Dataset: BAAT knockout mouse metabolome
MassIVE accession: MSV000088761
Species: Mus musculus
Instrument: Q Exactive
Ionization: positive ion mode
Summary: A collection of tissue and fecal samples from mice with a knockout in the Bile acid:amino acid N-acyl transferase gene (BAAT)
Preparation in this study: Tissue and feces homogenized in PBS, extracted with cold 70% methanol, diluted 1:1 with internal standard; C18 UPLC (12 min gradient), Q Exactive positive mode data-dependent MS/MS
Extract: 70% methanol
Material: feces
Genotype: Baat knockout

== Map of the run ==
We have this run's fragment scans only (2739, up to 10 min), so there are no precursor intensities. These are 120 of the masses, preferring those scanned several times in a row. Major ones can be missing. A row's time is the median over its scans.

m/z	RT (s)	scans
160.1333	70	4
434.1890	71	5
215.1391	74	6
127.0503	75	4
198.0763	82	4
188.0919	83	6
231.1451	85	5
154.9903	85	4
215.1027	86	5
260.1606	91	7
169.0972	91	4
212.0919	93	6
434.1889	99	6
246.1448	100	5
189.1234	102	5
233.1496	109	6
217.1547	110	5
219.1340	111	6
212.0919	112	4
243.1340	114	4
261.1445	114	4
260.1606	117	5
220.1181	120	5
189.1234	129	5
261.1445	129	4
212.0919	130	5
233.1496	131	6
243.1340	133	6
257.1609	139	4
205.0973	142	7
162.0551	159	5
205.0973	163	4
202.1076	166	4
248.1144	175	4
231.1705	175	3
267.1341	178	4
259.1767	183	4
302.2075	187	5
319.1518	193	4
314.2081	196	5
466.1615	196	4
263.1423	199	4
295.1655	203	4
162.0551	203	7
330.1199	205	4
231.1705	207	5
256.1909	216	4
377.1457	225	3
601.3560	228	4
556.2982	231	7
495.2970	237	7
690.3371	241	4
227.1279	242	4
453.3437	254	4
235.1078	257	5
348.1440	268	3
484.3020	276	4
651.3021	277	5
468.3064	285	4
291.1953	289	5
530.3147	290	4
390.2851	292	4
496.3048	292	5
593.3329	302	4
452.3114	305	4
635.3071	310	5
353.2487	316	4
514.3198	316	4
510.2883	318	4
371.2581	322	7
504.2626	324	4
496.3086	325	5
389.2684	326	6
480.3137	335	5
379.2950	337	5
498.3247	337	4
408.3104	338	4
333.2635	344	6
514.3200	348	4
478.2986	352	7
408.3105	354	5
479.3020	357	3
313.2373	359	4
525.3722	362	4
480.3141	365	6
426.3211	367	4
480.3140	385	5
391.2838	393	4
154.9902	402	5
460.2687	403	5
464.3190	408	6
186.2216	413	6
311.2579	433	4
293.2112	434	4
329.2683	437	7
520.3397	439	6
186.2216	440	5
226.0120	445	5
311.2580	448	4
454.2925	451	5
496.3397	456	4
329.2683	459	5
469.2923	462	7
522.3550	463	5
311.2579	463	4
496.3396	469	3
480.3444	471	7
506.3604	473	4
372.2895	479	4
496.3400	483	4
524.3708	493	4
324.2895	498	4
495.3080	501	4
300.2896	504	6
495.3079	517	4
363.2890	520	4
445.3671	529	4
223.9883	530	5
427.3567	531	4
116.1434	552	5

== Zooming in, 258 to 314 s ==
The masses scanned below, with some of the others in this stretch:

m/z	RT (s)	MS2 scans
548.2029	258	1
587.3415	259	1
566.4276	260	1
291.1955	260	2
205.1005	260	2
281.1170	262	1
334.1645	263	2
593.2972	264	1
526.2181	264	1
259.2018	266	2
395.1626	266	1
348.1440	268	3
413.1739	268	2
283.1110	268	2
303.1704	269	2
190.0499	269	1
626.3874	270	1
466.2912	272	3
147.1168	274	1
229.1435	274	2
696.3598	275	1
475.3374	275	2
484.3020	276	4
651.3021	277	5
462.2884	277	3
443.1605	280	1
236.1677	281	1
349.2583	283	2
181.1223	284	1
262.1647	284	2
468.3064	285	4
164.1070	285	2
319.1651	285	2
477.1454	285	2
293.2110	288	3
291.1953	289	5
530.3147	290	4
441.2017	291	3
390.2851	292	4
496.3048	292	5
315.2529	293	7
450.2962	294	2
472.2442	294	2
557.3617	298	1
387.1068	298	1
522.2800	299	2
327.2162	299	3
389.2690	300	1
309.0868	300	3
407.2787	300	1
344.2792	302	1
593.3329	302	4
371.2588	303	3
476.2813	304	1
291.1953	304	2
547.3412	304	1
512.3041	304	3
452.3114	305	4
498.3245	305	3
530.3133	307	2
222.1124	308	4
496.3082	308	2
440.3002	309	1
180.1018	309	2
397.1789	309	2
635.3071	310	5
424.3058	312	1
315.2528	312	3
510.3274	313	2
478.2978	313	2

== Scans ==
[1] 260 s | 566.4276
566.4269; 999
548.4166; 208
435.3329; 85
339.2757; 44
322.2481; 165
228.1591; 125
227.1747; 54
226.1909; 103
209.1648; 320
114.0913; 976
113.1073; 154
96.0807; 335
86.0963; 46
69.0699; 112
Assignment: Ion formula probably C30H56N5O5+. Confidence 0.59. Likely class: Lactams.
Chance of each structure for C30H55N5O5 [M+H]+:
O=C1CCCCCNC(=O)CCCCCNC(=O)CCCCCNC(=O)CCCCCNC(=O)CCCCCN1 (0.48)
something else (0.52)
Assigned peaks:
69.0699 = C5H9+
86.0963 = C5H12N+
96.0807 = C6H10N+
113.1073 = C6H13N2+
114.0913 = C6H12NO+
209.1648 = C12H21N2O+
226.1909 = C12H24N3O+
227.1747 = C12H23N2O2+
228.1591 = C12H22NO3+
322.2481 = C18H32N3O2+
339.2757 = C18H35N4O2+
435.3329 = C24H43N4O3+
548.4166 = C30H54N5O4+ (H2O lost)
566.4269 = C30H56N5O5+ precursor

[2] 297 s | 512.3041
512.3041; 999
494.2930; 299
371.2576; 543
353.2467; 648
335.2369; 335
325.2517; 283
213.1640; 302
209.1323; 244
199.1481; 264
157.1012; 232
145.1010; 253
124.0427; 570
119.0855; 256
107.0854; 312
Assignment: Ion formula C27H46NO6S+; adduct and structure open. Confidence 0.95. Likely class: Steroids and steroid derivatives.
Assigned peaks:
107.0854 = C8H11+
119.0855 = C9H11+
124.0427 = C3H10NO2S+
145.1010 = C11H13+
157.1012 = C12H13+
199.1481 = C15H19+
209.1323 = C16H17+
213.1640 = C16H21+
325.2517 = C23H33O+
335.2369 = C24H31O+
353.2467 = C24H33O2+
371.2576 = C24H35O3+
494.2930 = C27H44NO5S+ (H2O lost)
512.3041 = C27H46NO6S+ precursor

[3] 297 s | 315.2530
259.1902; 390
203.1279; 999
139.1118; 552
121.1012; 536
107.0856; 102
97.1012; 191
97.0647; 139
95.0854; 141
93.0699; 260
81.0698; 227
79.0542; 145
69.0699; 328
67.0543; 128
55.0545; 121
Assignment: Neutral formula C18H34O4 ([M+H]+); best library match Dibutyl sebacate, SMILES CCCCOC(=O)CCCCCCCCC(=O)OCCCC. No standard was run, so an isomer is possible.
Assigned peaks:
55.0545 = C4H7+
67.0543 = C5H7+
69.0699 = C5H9+
79.0542 = C6H7+
81.0698 = C6H9+
93.0699 = C7H9+
95.0854 = C7H11+
97.0647 = C6H9O+
97.1012 = C7H13+
107.0856 = C8H11+
121.1012 = C9H13+
139.1118 = C9H15O+
203.1279 = C10H19O4+
259.1902 = C14H27O4+ (*OC(=O)CCCCCCCCC(=O)OCCCC)

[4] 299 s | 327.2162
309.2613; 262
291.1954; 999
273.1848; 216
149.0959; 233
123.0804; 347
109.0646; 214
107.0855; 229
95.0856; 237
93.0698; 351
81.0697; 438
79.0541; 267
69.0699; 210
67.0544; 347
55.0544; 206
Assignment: Ion formula C18H31O5+; adduct and structure open. Confidence 1.00.
Assigned peaks:
55.0544 = C4H7+
67.0544 = C5H7+
69.0699 = C5H9+
79.0541 = C6H7+
81.0697 = C6H9+
93.0698 = C7H9+
95.0856 = C7H11+
107.0855 = C8H11+
109.0646 = C7H9O+
123.0804 = C8H11O+
149.0959 = C10H13O+
273.1848 = C18H25O2+ (3 H2O lost)
291.1954 = C18H27O3+ (2 H2O lost)

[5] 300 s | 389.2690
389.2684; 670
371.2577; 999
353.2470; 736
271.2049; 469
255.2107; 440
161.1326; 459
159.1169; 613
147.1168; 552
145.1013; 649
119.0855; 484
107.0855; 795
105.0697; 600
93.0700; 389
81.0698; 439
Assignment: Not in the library, but it fragments like Bufalin (CC12CCC(O)CC1CCC1C2CCC2(C)C(c3ccc(=O)oc3)CCC12O) offset by +2.0157 = +H2. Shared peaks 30, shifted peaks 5. Formula C24H36O4, [M+H]+. Reads as two more hydrogens (a reduced form). The link is tentative.
Assigned peaks:
81.0698 = C6H9+
93.0700 = C7H9+
105.0697 = C8H9+
107.0855 = C8H11+
119.0855 = C9H11+
145.1013 = C11H13+
147.1168 = C11H15+
159.1169 = C12H15+
161.1326 = C12H17+
255.2107 = C19H27+
353.2470 = C24H33O2+ (2 H2O lost)
371.2577 = C24H35O3+ (H2O lost)
389.2684 = C24H37O4+ precursor

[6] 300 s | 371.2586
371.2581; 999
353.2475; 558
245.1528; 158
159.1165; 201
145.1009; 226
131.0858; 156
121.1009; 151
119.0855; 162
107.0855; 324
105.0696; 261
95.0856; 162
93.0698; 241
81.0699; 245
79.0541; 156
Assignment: Appears at about the same time as scan 5, and the two masses fit one molecule, C24H36O4, as [M+H]+ there and [M+H-H2O]+ here. The ion is then C24H35O3+.
Assigned peaks:
79.0541 = C6H7+
81.0699 = C6H9+
93.0698 = C7H9+
95.0856 = C7H11+
105.0696 = C8H9+
107.0855 = C8H11+
119.0855 = C9H11+
121.1009 = C9H13+
131.0858 = C10H11+
145.1009 = C11H13+
159.1165 = C12H15+
245.1528 = C16H21O2+
353.2475 = C24H33O2+ (H2O lost)
371.2581 = C24H35O3+ precursor

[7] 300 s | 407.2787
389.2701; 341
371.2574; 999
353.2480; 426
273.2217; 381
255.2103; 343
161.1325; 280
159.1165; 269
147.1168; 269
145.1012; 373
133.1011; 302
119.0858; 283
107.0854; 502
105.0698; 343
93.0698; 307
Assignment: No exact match. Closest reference: cholic acid, CC(CCC(=O)O)C1CCC2C3C(O)CC4CC(O)CCC4(C)C3CC(O)C12C ([M+H-H2O]+ 391.2843), shifted by +15.9949 (+O). 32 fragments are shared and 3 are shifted. Ion formula C24H39O5+. Most simply an extra oxygen (hydroxylated or oxidized form), position undetermined. Treat the relationship as a lead only.
Assigned peaks:
93.0698 = C7H9+
105.0698 = C8H9+
107.0854 = C8H11+
119.0858 = C9H11+
133.1011 = C10H13+
145.1012 = C11H13+
147.1168 = C11H15+
159.1165 = C12H15+
161.1325 = C12H17+
353.2480 = C24H33O2+ (3 H2O lost)
371.2574 = C24H35O3+ (2 H2O lost)

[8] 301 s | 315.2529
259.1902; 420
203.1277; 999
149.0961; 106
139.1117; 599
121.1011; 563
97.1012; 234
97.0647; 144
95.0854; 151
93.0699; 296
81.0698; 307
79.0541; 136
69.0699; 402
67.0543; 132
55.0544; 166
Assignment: Dibutyl sebacate, C18H34O4, [M+H]+, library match (level 2). SMILES CCCCOC(=O)CCCCCCCCC(=O)OCCCC No standard was run, so an isomer is possible. Compound class: Lipids and lipid-like molecules > Fatty Acyls.
Assigned peaks:
55.0544 = C4H7+
67.0543 = C5H7+
69.0699 = C5H9+
79.0541 = C6H7+
81.0698 = C6H9+
93.0699 = C7H9+
95.0854 = C7H11+
97.0647 = C6H9O+
97.1012 = C7H13+
121.1011 = C9H13+
139.1117 = C9H15O+
149.0961 = C10H13O+
203.1277 = C10H19O4+
259.1902 = C14H27O4+ (*OC(=O)CCCCCCCCC(=O)OCCCC)

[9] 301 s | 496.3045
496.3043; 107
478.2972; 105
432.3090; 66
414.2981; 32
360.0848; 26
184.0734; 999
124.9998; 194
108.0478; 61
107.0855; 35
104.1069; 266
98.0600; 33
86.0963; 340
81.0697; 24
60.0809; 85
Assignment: [M+H]+ of PC 15:0, C23H46NO8P. Confidence 0.94.
Assigned peaks:
60.0809 = C3H10N+
86.0963 = C5H12N+
104.1069 = C5H14NO+
124.9998 = C2H6O4P+
184.0734 = C5H15NO4P+
496.3043 = C23H47NO8P+ precursor

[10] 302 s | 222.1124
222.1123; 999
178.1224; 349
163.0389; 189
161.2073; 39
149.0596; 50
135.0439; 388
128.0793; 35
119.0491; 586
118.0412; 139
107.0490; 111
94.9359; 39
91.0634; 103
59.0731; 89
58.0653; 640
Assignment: Ion formula C12H16NO3+; adduct and structure open. Confidence 1.00.
Assigned peaks:
58.0653 = C3H8N+
107.0490 = C7H7O+
118.0412 = C8H6O+•
119.0491 = C8H7O+
135.0439 = C8H7O2+ (C4H9NO lost)
149.0596 = C9H9O2+ (C3H7NO lost)
163.0389 = C9H7O3+ (C3H9N lost)
178.1224 = C11H16NO+ (CO2 lost)
222.1123 = C12H16NO3+ precursor

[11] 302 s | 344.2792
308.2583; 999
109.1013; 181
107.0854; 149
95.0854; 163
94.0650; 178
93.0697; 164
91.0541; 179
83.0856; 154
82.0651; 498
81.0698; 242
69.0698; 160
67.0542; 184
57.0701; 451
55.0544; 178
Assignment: Ion formula C19H38NO4+; adduct and structure open. Confidence 0.99.
Assigned peaks:
55.0544 = C4H7+
57.0701 = C4H9+
67.0542 = C5H7+
69.0698 = C5H9+
81.0698 = C6H9+
82.0651 = C5H8N+
83.0856 = C6H11+
91.0541 = C7H7+
93.0697 = C7H9+
94.0650 = C6H8N+
95.0854 = C7H11+
107.0854 = C8H11+
109.1013 = C8H13+
308.2583 = C19H34NO2+ (2 H2O lost)

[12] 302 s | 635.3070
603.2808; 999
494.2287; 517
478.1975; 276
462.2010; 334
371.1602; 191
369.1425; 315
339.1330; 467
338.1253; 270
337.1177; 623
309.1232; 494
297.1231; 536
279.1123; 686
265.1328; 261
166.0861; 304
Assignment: Likely formula C34H42N4O8 ([M+H]+, ion C34H43N4O8+). Confidence 0.95. Likely class: Tetrapyrroles and derivatives.
Chance of each structure for C34H42N4O8 [M+H]+:
CCC1=C(C)C(=O)NC1Cc1[nH]c2c(c1C)C(=O)C(C(=O)OC)C2c1[nH]c(CC2NC(=O)C(CCO)=C2C)c(C)c1CCC(=O)O (in silico) (0.07)
C=CC1=C(C)C(Cc2[nH]c(C3c4[nH]c(CC5NC(=O)C(C)C5CCO)c(C)c4C(=O)C3C(=O)OC)c(CCC(=O)O)c2C)NC1=O (in silico) (0.03)
something else (0.90)
Assigned peaks:
166.0861 = C9H12NO2+
265.1328 = C17H17N2O+
279.1123 = C17H15N2O2+
297.1231 = C17H17N2O3+
309.1232 = C18H17N2O3+
337.1177 = C19H17N2O4+
338.1253 = C19H18N2O4+•
339.1330 = C19H19N2O4+
369.1425 = C17H23NO8+•
371.1602 = C20H23N2O5+
462.2010 = C26H28N3O5+
478.1975 = C26H28N3O6+
494.2287 = C27H32N3O6+
603.2808 = C33H39N4O7+ (CH4O lost)

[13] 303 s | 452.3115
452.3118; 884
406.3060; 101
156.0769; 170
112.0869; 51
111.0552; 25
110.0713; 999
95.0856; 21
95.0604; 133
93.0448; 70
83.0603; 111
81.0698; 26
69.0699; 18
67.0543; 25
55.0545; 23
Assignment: Likely formula C24H41N3O5 ([M+H]+, ion C24H42N3O5+). Confidence 0.93. Likely class: Carboxylic acids and derivatives.
Chance of each structure for C24H41N3O5 [M+H]+:
O=C(O)CCCCCCCCCCCCCCCCC(=O)NC(Cc1cnc[nH]1)C(=O)O (in silico) (0.09)
O=C(CCCCCCCC1OC1CCCCCCCCO)NC(Cc1cnc[nH]1)C(=O)O (in silico) (0.05)
something else (0.86)
Assigned peaks:
83.0603 = C4H7N2+
93.0448 = C5H5N2+
95.0604 = C5H7N2+
110.0713 = C5H8N3+
112.0869 = C5H10N3+
156.0769 = C6H10N3O2+
406.3060 = C23H40N3O3+ (CH2O2 lost)
452.3118 = C24H42N3O5+ precursor

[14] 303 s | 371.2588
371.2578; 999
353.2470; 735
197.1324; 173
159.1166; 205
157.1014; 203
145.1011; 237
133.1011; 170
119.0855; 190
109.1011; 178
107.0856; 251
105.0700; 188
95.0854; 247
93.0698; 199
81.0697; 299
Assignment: Appears at about the same time as scan 5, and together they fit one molecule, C24H36O4, as [M+H]+ there and [M+H-H2O]+ here. That would make the ion C24H35O3+.
Assigned peaks:
81.0697 = C6H9+
93.0698 = C7H9+
95.0854 = C7H11+
105.0700 = C8H9+
107.0856 = C8H11+
109.1011 = C8H13+
119.0855 = C9H11+
133.1011 = C10H13+
145.1011 = C11H13+
157.1014 = C12H13+
159.1166 = C12H15+
197.1324 = C15H17+
353.2470 = C24H33O2+ (H2O lost)
371.2578 = C24H35O3+ precursor

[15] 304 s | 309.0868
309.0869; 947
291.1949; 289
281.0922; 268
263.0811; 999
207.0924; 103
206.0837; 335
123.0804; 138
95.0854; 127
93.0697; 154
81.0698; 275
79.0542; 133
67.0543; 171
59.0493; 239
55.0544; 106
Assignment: Ion formula C17H13N2O4+; adduct and structure open. Confidence 1.00. Likely class: Harmala alkaloids.
Assigned peaks:
67.0543 = C5H7+
79.0542 = C6H7+
206.0837 = C14H10N2+•
207.0924 = C14H11N2+
263.0811 = C16H11N2O2+ (CH2O2 lost)
281.0922 = C16H13N2O3+ (CO lost)
309.0869 = C17H13N2O4+ precursor

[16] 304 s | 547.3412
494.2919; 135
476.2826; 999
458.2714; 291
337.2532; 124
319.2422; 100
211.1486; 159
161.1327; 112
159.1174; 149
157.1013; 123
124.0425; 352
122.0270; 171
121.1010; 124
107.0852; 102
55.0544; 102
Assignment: Ion formula C27H51N2O7S+; adduct and structure open. Another ion of the same compound would help confirm this. Confidence 0.91.
Assigned peaks:
55.0544 = C4H7+
107.0852 = C8H11+
121.1010 = C9H13+
122.0270 = C3H8NO2S+
124.0425 = C3H10NO2S+
157.1013 = C12H13+
159.1174 = C12H15+
161.1327 = C12H17+
211.1486 = C16H19+
337.2532 = C24H33O+
458.2714 = C27H40NO3S+
476.2826 = C27H42NO4S+
494.2919 = C27H44NO5S+ (2 H2O + NH3 lost)

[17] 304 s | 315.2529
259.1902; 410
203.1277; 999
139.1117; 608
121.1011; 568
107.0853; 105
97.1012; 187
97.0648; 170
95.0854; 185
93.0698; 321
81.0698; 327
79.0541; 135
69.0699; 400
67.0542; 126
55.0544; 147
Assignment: [M+H]+, C18H34O4, CCCCOC(=O)CCCCCCCCC(=O)OCCCC, Dibutyl sebacate [level 2] No standard was run, so an isomer is possible.
Assigned peaks:
55.0544 = C4H7+
67.0542 = C5H7+
69.0699 = C5H9+
79.0541 = C6H7+
81.0698 = C6H9+
93.0698 = C7H9+
95.0854 = C7H11+
97.0648 = C6H9O+
97.1012 = C7H13+
107.0853 = C8H11+
121.1011 = C9H13+
139.1117 = C9H15O+
203.1277 = C10H19O4+
259.1902 = C14H27O4+ (*OC(=O)CCCCCCCCC(=O)OCCCC)

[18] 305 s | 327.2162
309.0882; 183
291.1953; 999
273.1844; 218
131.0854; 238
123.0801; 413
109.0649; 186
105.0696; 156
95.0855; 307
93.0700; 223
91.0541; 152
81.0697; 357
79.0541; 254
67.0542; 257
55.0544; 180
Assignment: Ion formula C18H31O5+; adduct and structure open. Confidence 1.00.
Assigned peaks:
55.0544 = C4H7+
67.0542 = C5H7+
79.0541 = C6H7+
81.0697 = C6H9+
91.0541 = C7H7+
93.0700 = C7H9+
95.0855 = C7H11+
105.0696 = C8H9+
109.0649 = C7H9O+
123.0801 = C8H11O+
131.0854 = C10H11+
273.1844 = C18H25O2+ (3 H2O lost)
291.1953 = C18H27O3+ (2 H2O lost)

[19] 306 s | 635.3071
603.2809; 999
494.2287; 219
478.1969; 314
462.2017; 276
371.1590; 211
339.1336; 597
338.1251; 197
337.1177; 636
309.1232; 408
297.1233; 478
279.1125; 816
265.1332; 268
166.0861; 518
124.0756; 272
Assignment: Likely formula C34H42N4O8 ([M+H]+, ion C34H43N4O8+). Confidence 0.95.
Chance of each structure for C34H42N4O8 [M+H]+:
CCC1=C(C)C(=O)NC1Cc1[nH]c2c(c1C)C(=O)C(C(=O)OC)C2c1[nH]c(CC2NC(=O)C(CCO)=C2C)c(C)c1CCC(=O)O (in silico) (0.07)
C=CC1=C(C)C(Cc2[nH]c(C3c4[nH]c(CC5NC(=O)C(C)C5CCO)c(C)c4C(=O)C3C(=O)OC)c(CCC(=O)O)c2C)NC1=O (in silico) (0.03)
something else (0.90)
Assigned peaks:
124.0756 = C7H10NO+
166.0861 = C9H12NO2+
265.1332 = C17H17N2O+
279.1125 = C17H15N2O2+
297.1233 = C17H17N2O3+
309.1232 = C18H17N2O3+
337.1177 = C19H17N2O4+
338.1251 = C19H18N2O4+•
339.1336 = C19H19N2O4+
371.1590 = C20H23N2O5+
462.2017 = C26H28N3O5+
478.1969 = C26H28N3O6+
494.2287 = C27H32N3O6+
603.2809 = C33H39N4O7+ (CH4O lost)

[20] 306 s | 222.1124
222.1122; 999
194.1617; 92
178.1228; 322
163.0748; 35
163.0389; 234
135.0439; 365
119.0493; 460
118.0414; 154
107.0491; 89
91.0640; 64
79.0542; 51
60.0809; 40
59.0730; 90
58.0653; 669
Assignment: Ion formula C12H16NO3+; adduct and structure open. Confidence 1.00.
Assigned peaks:
58.0653 = C3H8N+
60.0809 = C3H10N+
79.0542 = C6H7+
107.0491 = C7H7O+
118.0414 = C8H6O+•
119.0493 = C8H7O+
135.0439 = C8H7O2+ (C4H9NO lost)
163.0389 = C9H7O3+ (C3H9N lost)
163.0748 = C10H11O2+ (C2H5NO lost)
178.1228 = C11H16NO+ (CO2 lost)
222.1122 = C12H16NO3+ precursor

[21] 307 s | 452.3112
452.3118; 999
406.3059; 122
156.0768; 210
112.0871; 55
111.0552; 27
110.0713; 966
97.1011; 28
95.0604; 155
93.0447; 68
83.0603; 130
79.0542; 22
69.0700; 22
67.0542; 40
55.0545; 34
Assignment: Likely formula C24H41N3O5 ([M+H]+, ion C24H42N3O5+). Confidence 0.93. Likely class: Carboxylic acids and derivatives.
Chance of each structure for C24H41N3O5 [M+H]+:
O=C(O)CCCCCCCCCCCCCCCCC(=O)NC(Cc1cnc[nH]1)C(=O)O (in silico) (0.09)
O=C(CCCCCCCC1OC1CCCCCCCCO)NC(Cc1cnc[nH]1)C(=O)O (in silico) (0.05)
something else (0.86)
Assigned peaks:
67.0542 = C5H7+
83.0603 = C4H7N2+
93.0447 = C5H5N2+
95.0604 = C5H7N2+
110.0713 = C5H8N3+
112.0871 = C5H10N3+
156.0768 = C6H10N3O2+
406.3059 = C23H40N3O3+ (CH2O2 lost)
452.3118 = C24H42N3O5+ precursor

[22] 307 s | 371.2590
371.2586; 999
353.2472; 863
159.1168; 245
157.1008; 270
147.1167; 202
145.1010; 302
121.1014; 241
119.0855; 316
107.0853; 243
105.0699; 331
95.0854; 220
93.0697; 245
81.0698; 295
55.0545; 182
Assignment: Appears at about the same time as scan 5, and the two masses fit one molecule, C24H36O4, as [M+H]+ there and [M+H-H2O]+ here. The ion is then C24H35O3+.
Assigned peaks:
81.0698 = C6H9+
93.0697 = C7H9+
95.0854 = C7H11+
105.0699 = C8H9+
107.0853 = C8H11+
119.0855 = C9H11+
121.1014 = C9H13+
145.1010 = C11H13+
147.1167 = C11H15+
157.1008 = C12H13+
159.1168 = C12H15+
353.2472 = C24H33O2+ (H2O lost)
371.2586 = C24H35O3+ precursor

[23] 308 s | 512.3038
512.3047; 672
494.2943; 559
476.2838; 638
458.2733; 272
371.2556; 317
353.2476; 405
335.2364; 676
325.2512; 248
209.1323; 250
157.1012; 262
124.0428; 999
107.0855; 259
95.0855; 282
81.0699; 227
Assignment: Likely formula C27H45NO6S ([M+H]+, ion C27H46NO6S+). Confidence 0.88. Likely class: Steroids and steroid derivatives.
Chance of each structure for C27H45NO6S [M+H]+:
CC(CCC(=O)NCCS(C)(=O)=O)C1CCC2C3C(O)CC4CC(O)CCC4(C)C3CC(=O)C12C (in silico) (0.13)
something else (0.87)
Assigned peaks:
81.0699 = C6H9+
95.0855 = C7H11+
107.0855 = C8H11+
124.0428 = C3H10NO2S+
157.1012 = C12H13+
209.1323 = C16H17+
335.2364 = C24H31O+
353.2476 = C24H33O2+
458.2733 = C27H40NO3S+ (3 H2O lost)
476.2838 = C27H42NO4S+ (2 H2O lost)
494.2943 = C27H44NO5S+ (H2O lost)
512.3047 = C27H46NO6S+ precursor

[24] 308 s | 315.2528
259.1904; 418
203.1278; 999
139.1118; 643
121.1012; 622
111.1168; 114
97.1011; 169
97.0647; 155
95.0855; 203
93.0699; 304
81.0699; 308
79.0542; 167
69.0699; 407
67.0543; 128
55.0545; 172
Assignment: [M+H]+ of Dibutyl sebacate (C18H34O4); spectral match. CCCCOC(=O)CCCCCCCCC(=O)OCCCC.
Assigned peaks:
55.0545 = C4H7+
67.0543 = C5H7+
69.0699 = C5H9+
79.0542 = C6H7+
81.0699 = C6H9+
93.0699 = C7H9+
95.0855 = C7H11+
97.0647 = C6H9O+
97.1011 = C7H13+
111.1168 = C8H15+
121.1012 = C9H13+
139.1118 = C9H15O+
203.1278 = C10H19O4+
259.1904 = C14H27O4+ (*OC(=O)CCCCCCCCC(=O)OCCCC)

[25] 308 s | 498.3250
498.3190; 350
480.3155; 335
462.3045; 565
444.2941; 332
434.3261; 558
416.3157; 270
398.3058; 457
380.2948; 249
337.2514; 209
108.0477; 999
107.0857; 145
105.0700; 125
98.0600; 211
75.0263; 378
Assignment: Likely formula C27H47NO5S ([M+H]+, ion C27H48NO5S+). Confidence 0.94. Likely class: Steroids and steroid derivatives.
Chance of each structure for C27H47NO5S [M+H]+:
CC(CCC(=O)NCCS(C)=O)C1CCC2C3C(O)CC4CC(O)CCC4(C)C3CC(O)C12C (0.19)
CC(CCC(=O)NCCS(C)=O)C1CCC2C3C(O)C(O)C4CC(O)CCC4(C)C3CCC12C (in silico) (0.11)
something else (0.70)
Assigned peaks:
75.0263 = C3H7S+
98.0600 = C5H8NO+
105.0700 = C8H9+
107.0857 = C8H11+
108.0477 = C3H10NOS+
380.2948 = C26H38NO+
398.3058 = C26H40NO2+
416.3157 = C26H42NO3+
434.3261 = C26H44NO4+ (CH4OS lost)
444.2941 = C27H42NO2S+ (3 H2O lost)
462.3045 = C27H44NO3S+ (2 H2O lost)
480.3155 = C27H46NO4S+ (H2O lost)
498.3190 = C27H48NO5S+ precursor

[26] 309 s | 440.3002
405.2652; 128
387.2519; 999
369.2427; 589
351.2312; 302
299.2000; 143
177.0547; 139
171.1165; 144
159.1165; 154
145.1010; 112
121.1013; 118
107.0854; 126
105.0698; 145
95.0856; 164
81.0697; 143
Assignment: Likely formula C24H38O6 ([M+NH4]+, ion C24H42NO6+). Confidence 0.93. Likely class: Steroids and steroid derivatives.
Chance of each structure for C24H38O6 [M+NH4]+:
CC(CCC(=O)O)C1CCC2C3C(O)C(=O)C4CC(O)CCC4(C)C3CC(O)C12C (0.09)
Monoketocholic acid, CC(CCC(=O)O)C1CCC2C3C(O)CC4CC(O)CC(=O)C4(C)C3CC(O)C12C (0.07)
CC(CCC(=O)O)C1CCC2C3C(O)CC4CC(=O)C(O)CC4(C)C3CC(O)C12C (0.07)
something else (0.77)
Assigned peaks:
81.0697 = C6H9+
95.0856 = C7H11+
105.0698 = C8H9+
107.0854 = C8H11+
121.1013 = C9H13+
145.1010 = C11H13+
159.1165 = C12H15+
171.1165 = C13H15+
177.0547 = C10H9O3+
351.2312 = C24H31O2+
369.2427 = C24H33O3+
387.2519 = C24H35O4+ (2 H2O + NH3 lost)

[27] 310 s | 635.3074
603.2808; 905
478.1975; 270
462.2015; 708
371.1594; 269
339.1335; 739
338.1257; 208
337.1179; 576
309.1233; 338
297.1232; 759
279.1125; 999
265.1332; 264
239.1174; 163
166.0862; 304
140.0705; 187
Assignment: Likely formula C34H42N4O8 ([M+H]+, ion C34H43N4O8+). Confidence 0.95. Likely class: Tetrapyrroles and derivatives.
Chance of each structure for C34H42N4O8 [M+H]+:
CCC1=C(C)C(=O)NC1Cc1[nH]c2c(c1C)C(=O)C(C(=O)OC)C2c1[nH]c(CC2NC(=O)C(CCO)=C2C)c(C)c1CCC(=O)O (in silico) (0.07)
C=CC1=C(C)C(Cc2[nH]c(C3c4[nH]c(CC5NC(=O)C(C)C5CCO)c(C)c4C(=O)C3C(=O)OC)c(CCC(=O)O)c2C)NC1=O (in silico) (0.03)
something else (0.90)
Assigned peaks:
140.0705 = C7H10NO2+
166.0862 = C9H12NO2+
239.1174 = C15H15N2O+
265.1332 = C17H17N2O+
279.1125 = C17H15N2O2+
297.1232 = C17H17N2O3+
309.1233 = C18H17N2O3+
337.1179 = C19H17N2O4+
338.1257 = C19H18N2O4+•
339.1335 = C19H19N2O4+
371.1594 = C20H23N2O5+
462.2015 = C26H28N3O5+
478.1975 = C26H28N3O6+
603.2808 = C33H39N4O7+ (CH4O lost)

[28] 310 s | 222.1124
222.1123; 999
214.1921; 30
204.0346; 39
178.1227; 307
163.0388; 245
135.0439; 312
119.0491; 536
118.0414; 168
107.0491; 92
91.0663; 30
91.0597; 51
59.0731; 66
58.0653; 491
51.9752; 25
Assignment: Ion formula C12H16NO3+; adduct and structure open. Confidence 1.00.
Assigned peaks:
58.0653 = C3H8N+
107.0491 = C7H7O+
118.0414 = C8H6O+•
119.0491 = C8H7O+
135.0439 = C8H7O2+ (C4H9NO lost)
163.0388 = C9H7O3+ (C3H9N lost)
178.1227 = C11H16NO+ (CO2 lost)
222.1123 = C12H16NO3+ precursor

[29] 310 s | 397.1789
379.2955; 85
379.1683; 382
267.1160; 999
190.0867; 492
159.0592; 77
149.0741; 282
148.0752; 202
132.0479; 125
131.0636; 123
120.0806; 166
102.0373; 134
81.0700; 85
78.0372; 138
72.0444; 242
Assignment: Likely formula C19H28N2O5S ([M+H]+, ion C19H29N2O5S+). Confidence 0.99.
Chance of each structure for C19H28N2O5S [M+H]+:
CC(C)(CO)C(O)C(=O)NCCC(=O)NCCSC(=O)Cc1ccccc1 (in silico) (0.24)
something else (0.76)
Assigned peaks:
72.0444 = C3H6NO+
78.0372 = C2H8NS+
81.0700 = C6H9+
102.0373 = C4H8NS+
120.0806 = C8H10N+
131.0636 = C5H11N2S+
132.0479 = C5H10NOS+
148.0752 = C9H10NO+
149.0741 = C5H13N2OS+
159.0592 = C6H11N2OS+
190.0867 = C11H12NO2+
267.1160 = C13H19N2O2S+
379.1683 = C19H27N2O4S+ (H2O lost)

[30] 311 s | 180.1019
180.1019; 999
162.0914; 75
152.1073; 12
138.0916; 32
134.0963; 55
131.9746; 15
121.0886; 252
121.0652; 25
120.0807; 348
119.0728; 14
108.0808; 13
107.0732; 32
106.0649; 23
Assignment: Ion formula C10H14NO2+; adduct and structure open. Confidence 1.00. Likely class: Pyridines and derivatives. May be an in-source fragment.
Assigned peaks:
106.0649 = C7H8N+ (C3H6O2 lost)
120.0807 = C8H10N+ (C2H4O2 lost)
121.0652 = C8H9O+ (C2H5NO lost)
121.0886 = C8H11N+•
134.0963 = C9H12N+ (CH2O2 lost)
138.0916 = C8H12NO+ (C2H2O lost)
162.0914 = C10H12NO+ (H2O lost)
180.1019 = C10H14NO2+ precursor

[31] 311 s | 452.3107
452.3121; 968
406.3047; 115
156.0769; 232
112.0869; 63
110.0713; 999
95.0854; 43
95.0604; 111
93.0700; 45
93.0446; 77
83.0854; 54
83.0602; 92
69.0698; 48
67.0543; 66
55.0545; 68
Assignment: Likely formula C24H41N3O5 ([M+H]+, ion C24H42N3O5+). Confidence 0.93. Likely class: Carboxylic acids and derivatives.
Chance of each structure for C24H41N3O5 [M+H]+:
O=C(O)CCCCCCCCCCCCCCCCC(=O)NC(Cc1cnc[nH]1)C(=O)O (in silico) (0.09)
O=C(CCCCCCCC1OC1CCCCCCCCO)NC(Cc1cnc[nH]1)C(=O)O (in silico) (0.05)
something else (0.86)
Assigned peaks:
55.0545 = C4H7+
67.0543 = C5H7+
69.0698 = C5H9+
83.0602 = C4H7N2+
83.0854 = C6H11+
93.0446 = C5H5N2+
93.0700 = C7H9+
95.0604 = C5H7N2+
95.0854 = C7H11+
110.0713 = C5H8N3+
112.0869 = C5H10N3+
156.0769 = C6H10N3O2+
452.3121 = C24H42N3O5+ precursor

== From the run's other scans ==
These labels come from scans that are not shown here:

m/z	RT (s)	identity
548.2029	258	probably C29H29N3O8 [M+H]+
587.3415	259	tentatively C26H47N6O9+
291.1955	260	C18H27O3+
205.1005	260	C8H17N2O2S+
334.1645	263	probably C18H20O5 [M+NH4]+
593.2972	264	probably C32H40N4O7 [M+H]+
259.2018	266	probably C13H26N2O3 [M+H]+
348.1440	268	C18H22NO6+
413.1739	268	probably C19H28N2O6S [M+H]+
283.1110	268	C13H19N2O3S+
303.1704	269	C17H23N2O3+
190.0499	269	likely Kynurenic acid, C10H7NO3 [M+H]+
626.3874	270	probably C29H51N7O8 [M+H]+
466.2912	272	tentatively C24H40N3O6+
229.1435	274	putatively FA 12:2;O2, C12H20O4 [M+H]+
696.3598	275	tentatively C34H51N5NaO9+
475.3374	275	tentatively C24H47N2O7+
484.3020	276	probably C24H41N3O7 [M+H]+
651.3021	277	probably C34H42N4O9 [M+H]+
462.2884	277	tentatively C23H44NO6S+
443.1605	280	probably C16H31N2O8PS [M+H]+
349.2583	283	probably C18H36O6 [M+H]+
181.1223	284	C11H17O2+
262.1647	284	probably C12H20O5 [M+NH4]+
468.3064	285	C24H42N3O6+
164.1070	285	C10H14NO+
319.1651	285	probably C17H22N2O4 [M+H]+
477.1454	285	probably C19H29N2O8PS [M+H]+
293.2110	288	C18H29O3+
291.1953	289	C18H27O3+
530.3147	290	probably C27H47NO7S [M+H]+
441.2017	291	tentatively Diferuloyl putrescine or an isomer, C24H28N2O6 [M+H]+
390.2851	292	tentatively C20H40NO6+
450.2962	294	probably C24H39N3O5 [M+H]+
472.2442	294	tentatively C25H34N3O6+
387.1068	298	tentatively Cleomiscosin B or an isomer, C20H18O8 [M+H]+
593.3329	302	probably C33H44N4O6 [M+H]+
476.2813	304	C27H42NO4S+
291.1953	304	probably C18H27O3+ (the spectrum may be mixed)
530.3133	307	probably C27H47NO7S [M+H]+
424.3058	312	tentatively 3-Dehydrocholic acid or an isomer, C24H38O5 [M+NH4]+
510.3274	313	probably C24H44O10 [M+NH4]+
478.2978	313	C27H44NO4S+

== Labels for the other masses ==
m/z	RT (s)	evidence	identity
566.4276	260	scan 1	tentatively C30H56N5O5+
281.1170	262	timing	probably [M+H-2H2O]+ of the molecule that gives 334.1645 (C18H20O5)
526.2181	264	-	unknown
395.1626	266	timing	probably [M+H-H2O]+ of the molecule that gives 413.1739 (C19H28N2O6S)
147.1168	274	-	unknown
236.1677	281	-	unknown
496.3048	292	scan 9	PC 15:0, C23H46NO8P [M+H]+
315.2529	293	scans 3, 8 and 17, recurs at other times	putatively Dibutyl sebacate, C18H34O4 [M+H]+, usually a lab contaminant (perhaps background, or a peak's tail)
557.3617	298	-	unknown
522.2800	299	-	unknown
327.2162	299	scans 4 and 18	C18H31O5+
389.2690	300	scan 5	probably C24H36O4 [M+H]+
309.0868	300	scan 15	C17H13N2O4+
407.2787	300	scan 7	C24H39O5+
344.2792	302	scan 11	C19H38NO4+
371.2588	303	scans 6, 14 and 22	C24H35O3+
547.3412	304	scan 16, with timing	probably [M+NH4]+ of the molecule that gives 530.3133 (C27H47NO7S)
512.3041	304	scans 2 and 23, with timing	probably [M+H-H2O]+ of the molecule that gives 530.3133 (C27H47NO7S)
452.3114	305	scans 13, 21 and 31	probably C24H41N3O5 [M+H]+
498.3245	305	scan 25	probably C27H47NO5S [M+H]+
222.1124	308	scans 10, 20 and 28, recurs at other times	C12H16NO3+ (perhaps background, or a peak's tail)
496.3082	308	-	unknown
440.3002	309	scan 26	probably C24H38O6 [M+NH4]+
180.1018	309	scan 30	C10H14NO2+
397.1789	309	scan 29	probably C19H28N2O5S [M+H]+
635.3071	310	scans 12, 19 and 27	probably C34H42N4O8 [M+H]+
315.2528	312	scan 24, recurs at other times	putatively Dibutyl sebacate, C18H34O4 [M+H]+, usually a lab contaminant (perhaps background, or a peak's tail)

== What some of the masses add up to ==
- At 263 s, 2 masses probably come from one molecule, C18H20O5: 334.1645 [M+NH4]+ and 281.1170 [M+H-2H2O]+.
- At 268 s, 2 masses probably come from one molecule, C19H28N2O6S: 413.1739 [M+H]+ and 395.1626 [M+H-H2O]+.
- At 307 s, 3 masses probably come from one molecule, C27H47NO7S: 530.3133 [M+H]+, 547.3412 [M+NH4]+ and 512.3041 [M+H-H2O]+.